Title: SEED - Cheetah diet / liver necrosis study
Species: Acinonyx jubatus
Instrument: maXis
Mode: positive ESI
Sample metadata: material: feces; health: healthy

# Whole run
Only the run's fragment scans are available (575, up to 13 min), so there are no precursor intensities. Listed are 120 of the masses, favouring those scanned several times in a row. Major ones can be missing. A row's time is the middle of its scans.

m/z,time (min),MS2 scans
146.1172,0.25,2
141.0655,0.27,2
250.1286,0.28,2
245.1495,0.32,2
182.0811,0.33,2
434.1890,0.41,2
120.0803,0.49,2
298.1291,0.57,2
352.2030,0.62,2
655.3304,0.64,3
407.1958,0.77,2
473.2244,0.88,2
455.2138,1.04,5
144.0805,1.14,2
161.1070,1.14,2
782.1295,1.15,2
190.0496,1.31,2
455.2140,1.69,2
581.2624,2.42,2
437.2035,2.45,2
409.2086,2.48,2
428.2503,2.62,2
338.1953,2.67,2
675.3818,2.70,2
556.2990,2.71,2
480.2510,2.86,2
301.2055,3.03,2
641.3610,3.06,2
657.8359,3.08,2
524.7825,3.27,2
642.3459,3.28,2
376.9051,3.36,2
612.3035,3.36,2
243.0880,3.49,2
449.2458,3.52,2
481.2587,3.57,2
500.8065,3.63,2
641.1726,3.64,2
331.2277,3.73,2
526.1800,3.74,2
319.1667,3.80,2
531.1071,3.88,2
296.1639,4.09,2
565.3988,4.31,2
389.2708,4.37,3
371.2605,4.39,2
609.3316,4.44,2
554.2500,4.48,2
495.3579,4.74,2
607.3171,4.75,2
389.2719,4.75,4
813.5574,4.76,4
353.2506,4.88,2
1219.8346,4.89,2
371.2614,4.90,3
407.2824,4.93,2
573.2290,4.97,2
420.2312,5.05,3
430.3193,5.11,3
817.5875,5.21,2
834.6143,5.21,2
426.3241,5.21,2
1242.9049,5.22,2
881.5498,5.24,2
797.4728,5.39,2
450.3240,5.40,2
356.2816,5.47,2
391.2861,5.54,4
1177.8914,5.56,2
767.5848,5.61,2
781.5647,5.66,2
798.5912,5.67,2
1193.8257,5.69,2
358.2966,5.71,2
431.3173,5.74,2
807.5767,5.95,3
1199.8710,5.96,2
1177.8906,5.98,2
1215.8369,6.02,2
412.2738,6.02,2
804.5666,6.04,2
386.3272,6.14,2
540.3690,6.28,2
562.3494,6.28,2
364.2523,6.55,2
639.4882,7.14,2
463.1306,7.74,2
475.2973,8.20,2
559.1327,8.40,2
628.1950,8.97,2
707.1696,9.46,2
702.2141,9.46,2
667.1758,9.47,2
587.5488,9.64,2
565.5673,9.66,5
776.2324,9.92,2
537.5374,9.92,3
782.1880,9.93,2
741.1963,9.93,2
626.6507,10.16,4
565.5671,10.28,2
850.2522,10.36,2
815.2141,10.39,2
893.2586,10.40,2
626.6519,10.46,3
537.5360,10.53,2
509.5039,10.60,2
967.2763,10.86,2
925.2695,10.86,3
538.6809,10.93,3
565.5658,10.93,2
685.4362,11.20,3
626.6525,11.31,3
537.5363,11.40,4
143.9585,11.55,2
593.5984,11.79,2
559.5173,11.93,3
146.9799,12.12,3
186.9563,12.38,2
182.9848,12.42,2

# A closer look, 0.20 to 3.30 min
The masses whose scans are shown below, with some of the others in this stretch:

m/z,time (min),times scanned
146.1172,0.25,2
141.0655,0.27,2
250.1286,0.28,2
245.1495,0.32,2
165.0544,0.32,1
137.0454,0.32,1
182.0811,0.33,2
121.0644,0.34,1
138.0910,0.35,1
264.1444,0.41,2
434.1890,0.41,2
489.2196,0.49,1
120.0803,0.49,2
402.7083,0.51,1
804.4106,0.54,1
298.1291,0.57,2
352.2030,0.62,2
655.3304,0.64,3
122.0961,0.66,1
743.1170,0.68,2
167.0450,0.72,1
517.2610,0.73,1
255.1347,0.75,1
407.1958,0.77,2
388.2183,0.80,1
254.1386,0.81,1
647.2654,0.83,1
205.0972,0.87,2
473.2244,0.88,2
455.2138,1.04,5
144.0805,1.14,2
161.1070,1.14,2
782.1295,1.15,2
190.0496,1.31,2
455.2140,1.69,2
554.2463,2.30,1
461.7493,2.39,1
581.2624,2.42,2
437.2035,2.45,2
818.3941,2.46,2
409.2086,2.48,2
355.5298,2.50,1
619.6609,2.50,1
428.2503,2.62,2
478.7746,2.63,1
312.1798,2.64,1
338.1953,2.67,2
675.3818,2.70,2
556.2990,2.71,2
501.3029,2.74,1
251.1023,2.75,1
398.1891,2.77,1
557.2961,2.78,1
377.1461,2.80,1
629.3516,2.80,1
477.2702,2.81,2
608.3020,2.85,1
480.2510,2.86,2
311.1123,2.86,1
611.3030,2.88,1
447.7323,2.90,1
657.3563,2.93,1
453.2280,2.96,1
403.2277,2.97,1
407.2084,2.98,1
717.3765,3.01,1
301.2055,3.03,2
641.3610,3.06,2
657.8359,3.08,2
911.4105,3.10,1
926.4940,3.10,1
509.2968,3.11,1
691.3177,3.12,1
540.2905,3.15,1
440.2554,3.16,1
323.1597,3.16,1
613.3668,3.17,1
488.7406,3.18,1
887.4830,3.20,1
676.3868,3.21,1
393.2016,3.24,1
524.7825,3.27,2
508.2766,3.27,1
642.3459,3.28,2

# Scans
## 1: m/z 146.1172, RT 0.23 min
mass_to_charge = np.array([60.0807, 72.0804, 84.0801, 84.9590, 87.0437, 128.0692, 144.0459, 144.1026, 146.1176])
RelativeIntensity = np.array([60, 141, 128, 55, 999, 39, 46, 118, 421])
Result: Tentatively Acetylcholine, CC(=O)OCC[N+](C)(C)C (C7H16NO2, [M]+). (p = 0.56).
Peaks: 60.0807 C3H10N+ loss of C4H6O2; 72.0804 C4H10N+ loss of C3H6O2; 84.0801 C5H10N+ loss of C2H6O2; 87.0437 C4H7O2+ loss of C3H9N; 146.1176 C7H16NO2+ (precursor)
Candidates for C7H16NO2 [M]+, with the chance of each: Acetylcholine, CC(=O)OCC[N+](C)(C)C, p=56%; Deoxycarnitine, C[N+](C)(C)CCCC(=O)O, p=9%; other, p=35%

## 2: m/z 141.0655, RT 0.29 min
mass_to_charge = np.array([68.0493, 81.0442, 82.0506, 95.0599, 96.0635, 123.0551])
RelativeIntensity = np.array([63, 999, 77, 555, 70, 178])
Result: [M+H]+ of C6H8N2O2, probably imidazole propionate, O=C(O)CCc1c[nH]cn1. (p = 0.71).
Peaks: 68.0493 C4H6N+ loss of C2H3NO2; 81.0442 C4H5N2+ (*Cc1c[nH]cn1); 95.0599 C5H7N2+ loss of CH2O2; 123.0551 C6H7N2O+ loss of H2O
Candidates for C6H8N2O2 [M+H]+, with the chance of each: imidazole propionate, O=C(O)CCc1c[nH]cn1, p=71%; other, p=29%

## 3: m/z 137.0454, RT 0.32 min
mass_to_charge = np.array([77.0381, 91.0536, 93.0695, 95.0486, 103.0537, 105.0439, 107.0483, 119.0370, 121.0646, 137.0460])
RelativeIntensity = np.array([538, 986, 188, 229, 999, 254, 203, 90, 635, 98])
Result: Ion formula C5H5N4O+; adduct and structure open. Much of the strong signal is not assigned to this ion.

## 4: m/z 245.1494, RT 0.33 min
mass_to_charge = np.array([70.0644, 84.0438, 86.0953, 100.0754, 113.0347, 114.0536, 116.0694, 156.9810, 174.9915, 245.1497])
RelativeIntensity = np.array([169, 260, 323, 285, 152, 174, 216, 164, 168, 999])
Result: Ion C11H21N2O4+, likely [M+H]+ of C11H20N2O4; structure open. A better scan would help confirm this. (p = 0.71).
Peaks: 70.0644 C4H8N+; 84.0438 C4H6NO+; 86.0953 C5H12N+; 100.0754 C5H10NO+; 113.0347 C4H5N2O2+; 114.0536 C5H8NO2+; 116.0694 C5H10NO2+; 245.1497 C11H21N2O4+ (precursor)

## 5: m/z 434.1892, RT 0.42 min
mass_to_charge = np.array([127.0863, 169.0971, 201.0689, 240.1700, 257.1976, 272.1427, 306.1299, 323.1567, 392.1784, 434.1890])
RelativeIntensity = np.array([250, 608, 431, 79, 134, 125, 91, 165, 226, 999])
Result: Ion C17H32N5O4S2+, likely [M+H]+ of C17H31N5O4S2; structure open. (p = 0.85).
Peaks: 127.0863 C6H11N2O+; 169.0971 C8H13N2O2+; 240.1700 C12H22N3O2+; 257.1976 C12H25N4O2+; 392.1784 C15H30N5O3S2+ loss of C2H2O; 434.1890 C17H32N5O4S2+ (precursor)

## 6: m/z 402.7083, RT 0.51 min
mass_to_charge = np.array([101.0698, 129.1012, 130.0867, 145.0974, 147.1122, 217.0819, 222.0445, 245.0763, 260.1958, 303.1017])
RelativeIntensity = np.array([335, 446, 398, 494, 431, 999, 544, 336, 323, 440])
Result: Small ions: 101.0698 C4H9N2O+. Formula: undetermined. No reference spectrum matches.

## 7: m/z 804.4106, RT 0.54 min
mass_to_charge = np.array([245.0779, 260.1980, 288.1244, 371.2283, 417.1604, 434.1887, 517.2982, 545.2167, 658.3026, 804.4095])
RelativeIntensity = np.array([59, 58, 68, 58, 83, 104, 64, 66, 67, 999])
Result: Formula: undetermined. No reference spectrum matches.

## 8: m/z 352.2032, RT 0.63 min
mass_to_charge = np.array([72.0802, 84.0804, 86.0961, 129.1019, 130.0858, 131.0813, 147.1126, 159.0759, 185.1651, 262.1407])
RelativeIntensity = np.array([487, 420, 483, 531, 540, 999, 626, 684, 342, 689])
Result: Small ions: 86.0961 C5H12N+, 84.0804 C5H10N+, 72.0802 C4H10N+. Formula: undetermined. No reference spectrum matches.

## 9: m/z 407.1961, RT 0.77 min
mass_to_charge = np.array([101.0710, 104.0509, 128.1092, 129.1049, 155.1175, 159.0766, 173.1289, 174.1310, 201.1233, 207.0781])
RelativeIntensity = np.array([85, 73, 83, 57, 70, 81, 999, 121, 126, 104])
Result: Small ions: 101.0710 C4H9N2O+. Formula: undetermined. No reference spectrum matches.

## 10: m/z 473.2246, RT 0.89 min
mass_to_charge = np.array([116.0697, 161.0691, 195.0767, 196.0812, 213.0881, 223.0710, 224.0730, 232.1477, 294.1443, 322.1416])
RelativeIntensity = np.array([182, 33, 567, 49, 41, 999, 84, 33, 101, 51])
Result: Ion formula probably C20H33N4O9+. This ion alone may not settle the call. (p = 0.56).
Peaks: 116.0697 C5H10NO2+; 195.0767 C9H11N2O3+; 213.0881 C9H13N2O4+; 223.0710 C10H11N2O4+; 294.1443 C14H20N3O4+; 322.1416 C15H20N3O5+

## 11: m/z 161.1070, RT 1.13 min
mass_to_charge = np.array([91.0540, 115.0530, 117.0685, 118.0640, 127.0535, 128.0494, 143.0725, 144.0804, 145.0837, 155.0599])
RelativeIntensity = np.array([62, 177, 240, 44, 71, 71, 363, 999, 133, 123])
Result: [M+H]+ of C10H12N2, probably Tryptamine, NCCc1c[nH]c2ccccc12. (p = 0.76). Likely class: Indoles and derivatives. A better scan would help confirm this.
Peaks: 91.0540 C7H7+ loss of C3H6N2; 115.0530 C9H7+ loss of CH6N2; 117.0685 C9H9+ loss of CH4N2; 118.0640 C8H8N+ loss of C2H5N; 144.0804 C10H10N+ loss of NH3
Candidates for C10H12N2 [M+H]+, with the chance of each: Tryptamine, NCCc1c[nH]c2ccccc12, p=76%; other, p=24%

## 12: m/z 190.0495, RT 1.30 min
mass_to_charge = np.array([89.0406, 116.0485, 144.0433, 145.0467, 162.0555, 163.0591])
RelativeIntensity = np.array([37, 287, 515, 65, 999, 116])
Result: [M+H]+ of C10H7NO3, probably Kynurenic acid, O=C(O)c1cc(=O)c2ccccc2[nH]1. (p = 0.80).
Peaks: 116.0485 C8H6N+ loss of C2H2O3; 144.0433 C9H6NO+ loss of CH2O2; 162.0555 C9H8NO2+ loss of CO
Candidates for C10H7NO3 [M+H]+, with the chance of each: Kynurenic acid, O=C(O)c1cc(=O)c2ccccc2[nH]1, p=80%; 8-hydroxy-2-quinolinecarboxylic acid, O=C(O)c1ccc2cccc(O)c2n1, p=5%; other, p=15%

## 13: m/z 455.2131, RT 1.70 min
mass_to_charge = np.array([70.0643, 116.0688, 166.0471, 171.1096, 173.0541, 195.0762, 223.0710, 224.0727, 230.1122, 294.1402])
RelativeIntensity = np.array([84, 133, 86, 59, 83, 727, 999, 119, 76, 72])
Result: Small ions: 173.0541 C6H9N2O4+, 116.0688 C5H10NO2+, 70.0643 C4H8N+. Formula: undetermined. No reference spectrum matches.

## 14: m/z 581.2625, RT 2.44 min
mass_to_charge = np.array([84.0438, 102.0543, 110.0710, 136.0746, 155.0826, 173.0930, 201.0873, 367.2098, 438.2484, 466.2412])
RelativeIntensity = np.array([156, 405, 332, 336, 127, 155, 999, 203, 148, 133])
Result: Ion formula probably C23H38N6NaO10+. This ion alone may not settle the call. (p = 0.57).
Peaks: 102.0543 C4H8NO2+; 110.0710 C5H8N3+

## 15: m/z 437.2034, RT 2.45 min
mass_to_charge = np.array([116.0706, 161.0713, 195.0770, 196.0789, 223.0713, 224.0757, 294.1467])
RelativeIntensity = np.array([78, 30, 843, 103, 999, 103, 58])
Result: Ion formula probably C20H29N4O7+. (p = 0.58).
Peaks: 116.0706 C5H10NO2+; 195.0770 C9H11N2O3+; 223.0713 C10H11N2O4+

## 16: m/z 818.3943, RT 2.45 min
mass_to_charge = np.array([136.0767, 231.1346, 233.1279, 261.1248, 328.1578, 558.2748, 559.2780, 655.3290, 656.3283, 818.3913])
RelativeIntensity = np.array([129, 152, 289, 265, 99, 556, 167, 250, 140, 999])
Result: Ion formula probably C38H56N7O13+. (p = 0.64).
Peaks: 136.0767 C8H10NO+; 233.1279 C13H17N2O2+; 818.3913 C38H56N7O13+ (precursor)

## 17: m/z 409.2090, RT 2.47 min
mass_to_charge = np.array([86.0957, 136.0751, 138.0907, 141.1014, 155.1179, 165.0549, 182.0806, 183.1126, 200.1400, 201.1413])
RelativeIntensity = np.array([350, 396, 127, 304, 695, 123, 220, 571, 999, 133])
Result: [M+H]+ of C19H28N4O6; a weak lead is Asn-Leu-Tyr, CC(C)CC(NC(=O)C(N)CC(N)=O)C(=O)NC(Cc1ccc(O)cc1)C(=O)O or something close to it. (p = 0.52). Likely class: Polypeptides.
Peaks: 86.0957 C5H12N+; 136.0751 C8H10NO+; 138.0907 C8H12NO+; 141.1014 C7H13N2O+; 155.1179 C8H15N2O+; 165.0549 C9H9O3+; 182.0806 C9H12NO3+; 183.1126 C9H15N2O2+; 200.1400 C9H18N3O2+
Candidates for C19H28N4O6 [M+H]+, with the chance of each: Asn-Leu-Tyr, CC(C)CC(NC(=O)C(N)CC(N)=O)C(=O)NC(Cc1ccc(O)cc1)C(=O)O, p=42%; Asn-Ile-Tyr, CCC(C)C(NC(=O)C(N)CC(N)=O)C(=O)NC(Cc1ccc(O)cc1)C(=O)O, p=10%; other, p=48%

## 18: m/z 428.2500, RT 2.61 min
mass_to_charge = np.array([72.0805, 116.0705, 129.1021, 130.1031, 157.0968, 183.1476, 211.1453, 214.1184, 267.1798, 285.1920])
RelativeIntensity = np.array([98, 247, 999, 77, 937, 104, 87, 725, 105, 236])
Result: [M+H]+ of C19H33N5O6; a weak lead is CC(C)C(NC(=O)CN)C(=O)NCC(=O)NC(C(=O)N1CCCC1C(=O)O)C(C)C or something close to it. (p = 0.61).
Peaks: 72.0805 C4H10N+; 116.0705 C5H10NO2+; 129.1021 C6H13N2O+; 157.0968 C7H13N2O2+; 211.1453 C11H19N2O2+; 214.1184 C9H16N3O3+; 285.1920 C13H25N4O3+

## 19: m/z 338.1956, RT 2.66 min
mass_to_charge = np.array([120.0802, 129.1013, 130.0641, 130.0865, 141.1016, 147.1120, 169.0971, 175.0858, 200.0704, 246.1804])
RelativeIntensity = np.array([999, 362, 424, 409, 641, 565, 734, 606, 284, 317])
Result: Ion C16H29NNaO5+, likely [M+Na]+ of C16H29NO5; structure open. This ion alone may not settle the call. (p = 0.72).
Peaks: 130.0865 C6H12NO2+; 246.1804 C14H25NNaO+ loss of C2H4O4

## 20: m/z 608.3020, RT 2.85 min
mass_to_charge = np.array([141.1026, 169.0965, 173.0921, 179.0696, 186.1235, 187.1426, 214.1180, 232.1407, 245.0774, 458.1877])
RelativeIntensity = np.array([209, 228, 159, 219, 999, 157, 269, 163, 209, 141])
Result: Formula: undetermined. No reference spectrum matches.

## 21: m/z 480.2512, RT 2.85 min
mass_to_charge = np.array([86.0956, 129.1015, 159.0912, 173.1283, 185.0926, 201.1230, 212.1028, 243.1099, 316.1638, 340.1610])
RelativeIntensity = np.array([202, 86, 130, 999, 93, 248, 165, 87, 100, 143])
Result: Small ions: 86.0956 C5H12N+. Formula: undetermined. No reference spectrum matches.

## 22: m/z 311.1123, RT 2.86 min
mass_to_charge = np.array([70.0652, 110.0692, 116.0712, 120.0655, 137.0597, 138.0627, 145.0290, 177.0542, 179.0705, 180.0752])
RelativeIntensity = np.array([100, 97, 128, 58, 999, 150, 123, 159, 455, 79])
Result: Neutral losses: C5H8O4 to 179.0705. Small ions: 120.0655 C4H10NO3+, 116.0712 C5H10NO2+, 70.0652 C4H8N+. Formula: undetermined. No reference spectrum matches.

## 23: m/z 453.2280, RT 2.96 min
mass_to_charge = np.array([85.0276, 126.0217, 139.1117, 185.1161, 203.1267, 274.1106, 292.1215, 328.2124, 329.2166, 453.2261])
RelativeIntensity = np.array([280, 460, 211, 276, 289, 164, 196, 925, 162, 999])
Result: Ion C19H37N2O8S+, likely [M+H]+ of C19H36N2O8S; structure open. (p = 0.87).
Peaks: 85.0276 C4H5O2+; 126.0217 C2H8NO3S+; 139.1117 C9H15O+; 185.1161 C10H17O3+; 203.1267 C10H19O4+; 274.1106 C12H20NO4S+; 292.1215 C12H22NO5S+; 328.2124 C17H30NO5+; 453.2261 C19H37N2O8S+ (precursor)
Candidates for C19H36N2O8S [M+H]+, with the chance of each: C[N+](C)(C)CC(CC(=O)[O-])OC(=O)CCCCCCCCC(=O)NCCS(=O)(=O)O (in silico), p=21%; other, p=79%

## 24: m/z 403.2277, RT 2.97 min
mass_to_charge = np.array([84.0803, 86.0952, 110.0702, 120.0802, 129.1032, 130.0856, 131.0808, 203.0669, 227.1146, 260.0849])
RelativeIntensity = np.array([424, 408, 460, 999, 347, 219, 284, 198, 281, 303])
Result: Small ions: 86.0952 C5H12N+, 84.0803 C5H10N+. Formula: undetermined. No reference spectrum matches.

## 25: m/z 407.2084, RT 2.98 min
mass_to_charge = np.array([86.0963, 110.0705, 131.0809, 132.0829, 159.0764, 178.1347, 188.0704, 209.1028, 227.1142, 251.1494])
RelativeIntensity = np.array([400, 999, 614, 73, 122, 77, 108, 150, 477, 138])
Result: Small ions: 86.0963 C5H12N+. Formula candidates: C23H27N4O3+ 0.13. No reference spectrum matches.

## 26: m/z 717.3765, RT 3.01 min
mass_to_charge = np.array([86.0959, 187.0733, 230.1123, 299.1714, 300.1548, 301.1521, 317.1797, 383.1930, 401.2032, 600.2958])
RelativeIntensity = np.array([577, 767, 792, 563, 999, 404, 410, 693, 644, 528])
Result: Ion C30H53N8O12+, likely [M+H]+ of C30H52N8O12; structure open. (p = 0.88).
Peaks: 86.0959 C5H12N+

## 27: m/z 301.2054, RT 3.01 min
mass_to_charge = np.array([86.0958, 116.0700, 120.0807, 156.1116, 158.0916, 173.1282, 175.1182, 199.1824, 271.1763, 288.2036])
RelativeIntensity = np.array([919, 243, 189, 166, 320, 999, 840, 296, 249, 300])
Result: Small ions: 86.0958 C5H12N+. Formula: undetermined. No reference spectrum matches.

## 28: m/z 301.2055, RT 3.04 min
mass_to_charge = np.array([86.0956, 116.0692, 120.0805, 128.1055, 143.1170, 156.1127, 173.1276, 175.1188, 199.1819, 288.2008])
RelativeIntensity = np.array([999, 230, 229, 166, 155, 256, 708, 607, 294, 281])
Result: Small ions: 86.0956 C5H12N+. Formula: undetermined. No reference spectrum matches.

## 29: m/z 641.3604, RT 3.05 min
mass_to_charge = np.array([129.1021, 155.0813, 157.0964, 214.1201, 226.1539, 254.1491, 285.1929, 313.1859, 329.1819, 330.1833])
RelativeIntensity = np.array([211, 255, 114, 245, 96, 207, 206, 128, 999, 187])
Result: [M+H]+ of C28H48N8O9; a weak lead is CC(C)C(NC(=O)CN)C(=O)NCC(=O)NC(C(=O)N1CCCC1C(=O)NCC(=O)NC(C(=O)NCC(=O)O)C(C)C)C(C)C or something close to it. (p = 0.59).
Peaks: 129.1021 C6H13N2O+; 155.0813 C7H11N2O2+; 214.1201 C9H16N3O3+; 285.1929 C13H25N4O3+

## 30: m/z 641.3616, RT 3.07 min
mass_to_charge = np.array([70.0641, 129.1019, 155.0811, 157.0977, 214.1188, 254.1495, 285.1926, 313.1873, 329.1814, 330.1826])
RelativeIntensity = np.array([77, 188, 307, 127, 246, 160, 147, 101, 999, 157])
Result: [M+H]+ of C28H48N8O9; a weak lead is CC(C)C(NC(=O)CN)C(=O)NCC(=O)NC(C(=O)N1CCCC1C(=O)NCC(=O)NC(C(=O)NCC(=O)O)C(C)C)C(C)C or something close to it. (p = 0.59).
Peaks: 70.0641 C4H8N+; 129.1019 C6H13N2O+; 155.0811 C7H11N2O2+; 157.0977 C7H13N2O2+; 214.1188 C9H16N3O3+; 254.1495 C12H20N3O3+; 285.1926 C13H25N4O3+

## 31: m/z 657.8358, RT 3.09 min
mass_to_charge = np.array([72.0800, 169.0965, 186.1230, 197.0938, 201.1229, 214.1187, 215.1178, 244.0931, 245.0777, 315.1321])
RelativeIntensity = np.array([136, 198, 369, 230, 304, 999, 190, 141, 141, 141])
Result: Small ions: 72.0800 C4H10N+. Formula: undetermined. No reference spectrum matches.

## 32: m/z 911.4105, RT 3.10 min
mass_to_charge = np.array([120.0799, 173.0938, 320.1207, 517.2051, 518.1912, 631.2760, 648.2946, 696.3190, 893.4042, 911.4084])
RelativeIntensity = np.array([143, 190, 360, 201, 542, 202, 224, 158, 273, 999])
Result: Ion formula probably C38H59N10O16+. (p = 0.69).
Peaks: 120.0799 C8H10N+; 173.0938 C7H13N2O3+; 893.4042 C38H57N10O15+ loss of H2O; 911.4084 C38H59N10O16+ (precursor)

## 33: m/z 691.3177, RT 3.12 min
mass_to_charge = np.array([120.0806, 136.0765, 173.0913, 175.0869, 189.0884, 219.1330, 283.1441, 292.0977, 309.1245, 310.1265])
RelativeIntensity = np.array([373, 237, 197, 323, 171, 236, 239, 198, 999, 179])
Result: Ion formula probably C33H47N4O12+. A better scan would help confirm this. (p = 0.68).
Peaks: 120.0806 C8H10N+; 136.0765 C8H10NO+; 173.0913 C7H13N2O3+; 175.0869 C10H11N2O+; 189.0884 C7H13N2O4+; 219.1330 C9H19N2O4+; 283.1441 C17H19N2O2+

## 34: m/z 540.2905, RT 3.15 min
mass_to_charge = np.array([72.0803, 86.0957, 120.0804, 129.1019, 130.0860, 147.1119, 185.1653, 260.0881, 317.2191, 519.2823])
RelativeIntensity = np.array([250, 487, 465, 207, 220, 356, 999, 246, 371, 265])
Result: Small ions: 86.0957 C5H12N+, 72.0803 C4H10N+. Formula: undetermined. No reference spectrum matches.

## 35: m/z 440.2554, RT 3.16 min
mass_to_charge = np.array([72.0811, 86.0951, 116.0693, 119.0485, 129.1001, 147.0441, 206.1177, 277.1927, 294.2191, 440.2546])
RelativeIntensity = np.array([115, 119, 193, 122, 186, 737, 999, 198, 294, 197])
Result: Ion C25H34N3O4+, likely [M+H]+ of C25H33N3O4; structure open. A better scan would help confirm this. (p = 0.92).
Peaks: 72.0811 C4H10N+; 86.0951 C5H12N+; 116.0693 C5H10NO2+; 119.0485 C8H7O+; 147.0441 C9H7O2+; 206.1177 C12H16NO2+; 440.2546 C25H34N3O4+ (precursor)
Candidates for C25H33N3O4 [M+H]+, with the chance of each: NCCCCN(CCCNC(=O)CCc1ccc(O)cc1)C(=O)C=Cc1ccc(O)cc1 (in silico), p=12%; O=C(C=Cc1ccc(O)cc1)NCCCCNCCCNC(=O)CCc1ccc(O)cc1 (in silico), p=8%; other, p=80%

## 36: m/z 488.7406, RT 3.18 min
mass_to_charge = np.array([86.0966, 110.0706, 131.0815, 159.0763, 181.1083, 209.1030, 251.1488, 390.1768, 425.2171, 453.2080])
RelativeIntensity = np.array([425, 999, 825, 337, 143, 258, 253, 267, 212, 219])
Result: Small ions: 86.0966 C5H12N+. Formula: undetermined. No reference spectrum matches.

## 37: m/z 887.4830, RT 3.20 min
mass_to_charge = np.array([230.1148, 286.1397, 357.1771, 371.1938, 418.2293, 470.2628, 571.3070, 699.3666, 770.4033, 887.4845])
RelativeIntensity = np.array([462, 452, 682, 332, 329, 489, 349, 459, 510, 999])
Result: Ion formula probably C38H67N10O14+. (p = 0.69)

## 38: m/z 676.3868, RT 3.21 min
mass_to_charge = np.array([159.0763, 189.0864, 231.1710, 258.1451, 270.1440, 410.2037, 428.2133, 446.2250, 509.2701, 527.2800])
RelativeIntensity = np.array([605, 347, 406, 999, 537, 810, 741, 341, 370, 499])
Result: Ion formula probably C29H54N7O11+. (p = 0.69).
Peaks: 159.0763 C6H11N2O3+; 231.1710 C11H23N2O3+

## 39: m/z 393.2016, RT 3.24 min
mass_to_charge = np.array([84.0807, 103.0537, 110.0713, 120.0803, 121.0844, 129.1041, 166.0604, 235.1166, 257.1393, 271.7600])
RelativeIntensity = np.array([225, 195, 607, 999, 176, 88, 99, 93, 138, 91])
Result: Small ions: 129.1041 C6H13N2O+, 84.0807 C5H10N+. Formula candidates: C20H29N2O6+ 0.09. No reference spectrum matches.

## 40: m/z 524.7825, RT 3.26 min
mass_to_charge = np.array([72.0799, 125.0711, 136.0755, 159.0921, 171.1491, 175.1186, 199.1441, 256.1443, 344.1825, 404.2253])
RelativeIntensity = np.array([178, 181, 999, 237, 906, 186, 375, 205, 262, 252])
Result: Small ions: 72.0799 C4H10N+. Formula: undetermined. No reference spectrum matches.

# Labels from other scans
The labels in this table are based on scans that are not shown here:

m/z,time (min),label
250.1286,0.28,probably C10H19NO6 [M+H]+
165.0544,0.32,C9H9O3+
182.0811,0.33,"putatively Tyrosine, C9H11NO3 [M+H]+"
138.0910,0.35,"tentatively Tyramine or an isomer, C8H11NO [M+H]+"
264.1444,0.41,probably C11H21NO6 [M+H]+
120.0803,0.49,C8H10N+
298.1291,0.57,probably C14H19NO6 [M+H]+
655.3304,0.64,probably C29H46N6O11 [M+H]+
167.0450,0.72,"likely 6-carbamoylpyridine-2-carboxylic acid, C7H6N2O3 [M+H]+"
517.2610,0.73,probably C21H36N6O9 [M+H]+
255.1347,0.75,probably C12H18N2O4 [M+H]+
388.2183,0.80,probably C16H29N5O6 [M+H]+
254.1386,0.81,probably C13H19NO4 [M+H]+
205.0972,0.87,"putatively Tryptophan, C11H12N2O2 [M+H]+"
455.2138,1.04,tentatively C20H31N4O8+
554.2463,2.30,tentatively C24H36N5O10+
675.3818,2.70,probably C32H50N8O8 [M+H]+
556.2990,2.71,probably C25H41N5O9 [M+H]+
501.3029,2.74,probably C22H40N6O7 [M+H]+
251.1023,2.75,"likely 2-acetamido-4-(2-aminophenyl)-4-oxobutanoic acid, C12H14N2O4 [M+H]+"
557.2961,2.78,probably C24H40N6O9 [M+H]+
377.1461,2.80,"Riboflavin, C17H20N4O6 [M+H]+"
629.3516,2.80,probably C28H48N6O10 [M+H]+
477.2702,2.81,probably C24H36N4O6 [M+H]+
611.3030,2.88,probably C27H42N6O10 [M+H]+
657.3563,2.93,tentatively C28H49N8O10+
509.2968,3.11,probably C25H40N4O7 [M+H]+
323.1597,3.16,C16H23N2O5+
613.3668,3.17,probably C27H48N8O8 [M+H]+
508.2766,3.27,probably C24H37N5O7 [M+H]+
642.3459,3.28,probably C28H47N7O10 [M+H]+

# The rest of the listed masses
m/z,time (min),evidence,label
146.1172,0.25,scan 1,"tentatively Acetylcholine, C7H16NO2 [M]+"
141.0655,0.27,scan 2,"likely imidazole propionate, C6H8N2O2 [M+H]+"
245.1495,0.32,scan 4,probably C11H20N2O4 [M+H]+
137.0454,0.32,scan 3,probably C5H5N4O+ (the spectrum may be mixed)
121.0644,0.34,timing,probably [M+H-NH3]+ of the molecule that gives 138.0910 (tentatively Tyramine or an isomer)
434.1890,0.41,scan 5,probably C17H31N5O4S2 [M+H]+
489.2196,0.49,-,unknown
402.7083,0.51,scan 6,unknown
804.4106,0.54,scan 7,unknown
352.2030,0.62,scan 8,unknown
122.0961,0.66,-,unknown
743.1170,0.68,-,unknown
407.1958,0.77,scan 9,unknown
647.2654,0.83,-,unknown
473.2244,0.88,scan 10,tentatively C20H33N4O9+
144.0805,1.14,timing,probably [M+H-NH3]+ of the molecule that gives 161.1070 (likely Tryptamine)
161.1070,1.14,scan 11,"likely Tryptamine, C10H12N2 [M+H]+"
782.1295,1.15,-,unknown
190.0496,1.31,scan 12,"likely Kynurenic acid, C10H7NO3 [M+H]+"
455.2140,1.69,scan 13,unknown
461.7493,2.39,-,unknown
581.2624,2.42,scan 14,tentatively C23H38N6NaO10+
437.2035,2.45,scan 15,tentatively C20H29N4O7+
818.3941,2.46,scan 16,tentatively C38H56N7O13+
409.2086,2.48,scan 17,"tentatively Asn-Leu-Tyr or an isomer, C19H28N4O6 [M+H]+"
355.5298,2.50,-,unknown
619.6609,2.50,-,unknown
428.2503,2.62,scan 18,"tentatively CC(C)C(NC(=O)CN)C(=O)NCC(=O)NC(C(=O)N1CCCC1C(=O)O)C(C)C or an isomer, C19H33N5O6 [M+H]+"
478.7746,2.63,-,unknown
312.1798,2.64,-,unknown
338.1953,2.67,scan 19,probably C16H29NO5 [M+Na]+
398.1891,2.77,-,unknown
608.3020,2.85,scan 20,unknown
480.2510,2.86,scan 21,unknown
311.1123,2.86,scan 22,unknown
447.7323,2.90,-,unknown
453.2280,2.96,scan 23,probably C19H36N2O8S [M+H]+
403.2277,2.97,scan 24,unknown
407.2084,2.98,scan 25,unknown
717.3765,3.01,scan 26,probably C30H52N8O12 [M+H]+
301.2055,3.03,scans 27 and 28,unknown
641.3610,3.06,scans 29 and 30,"tentatively CC(C)C(NC(=O)CN)C(=O)NCC(=O)NC(C(=O)N1CCCC1C(=O)NCC(=O)NC(C(=O)NCC(=O)O)C(C)C)C(C)C or an isomer, C28H48N8O9 [M+H]+"
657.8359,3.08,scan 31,unknown
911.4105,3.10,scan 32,tentatively C38H59N10O16+
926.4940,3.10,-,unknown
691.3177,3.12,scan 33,tentatively C33H47N4O12+
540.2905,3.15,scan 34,unknown
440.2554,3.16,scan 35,probably C25H33N3O4 [M+H]+
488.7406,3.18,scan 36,unknown
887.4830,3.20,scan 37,tentatively C38H67N10O14+
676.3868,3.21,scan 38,tentatively C29H54N7O11+
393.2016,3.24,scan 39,unknown
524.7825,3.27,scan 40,unknown

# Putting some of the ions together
- At 0.35 min, 2 masses probably come from one molecule, tentatively Tyramine or an isomer (C8H11NO): 138.0910 [M+H]+ and 121.0644 [M+H-NH3]+.
- At 1.14 min, 2 masses probably come from one molecule, likely Tryptamine (C10H12N2): 161.1070 [M+H]+ and 144.0805 [M+H-NH3]+.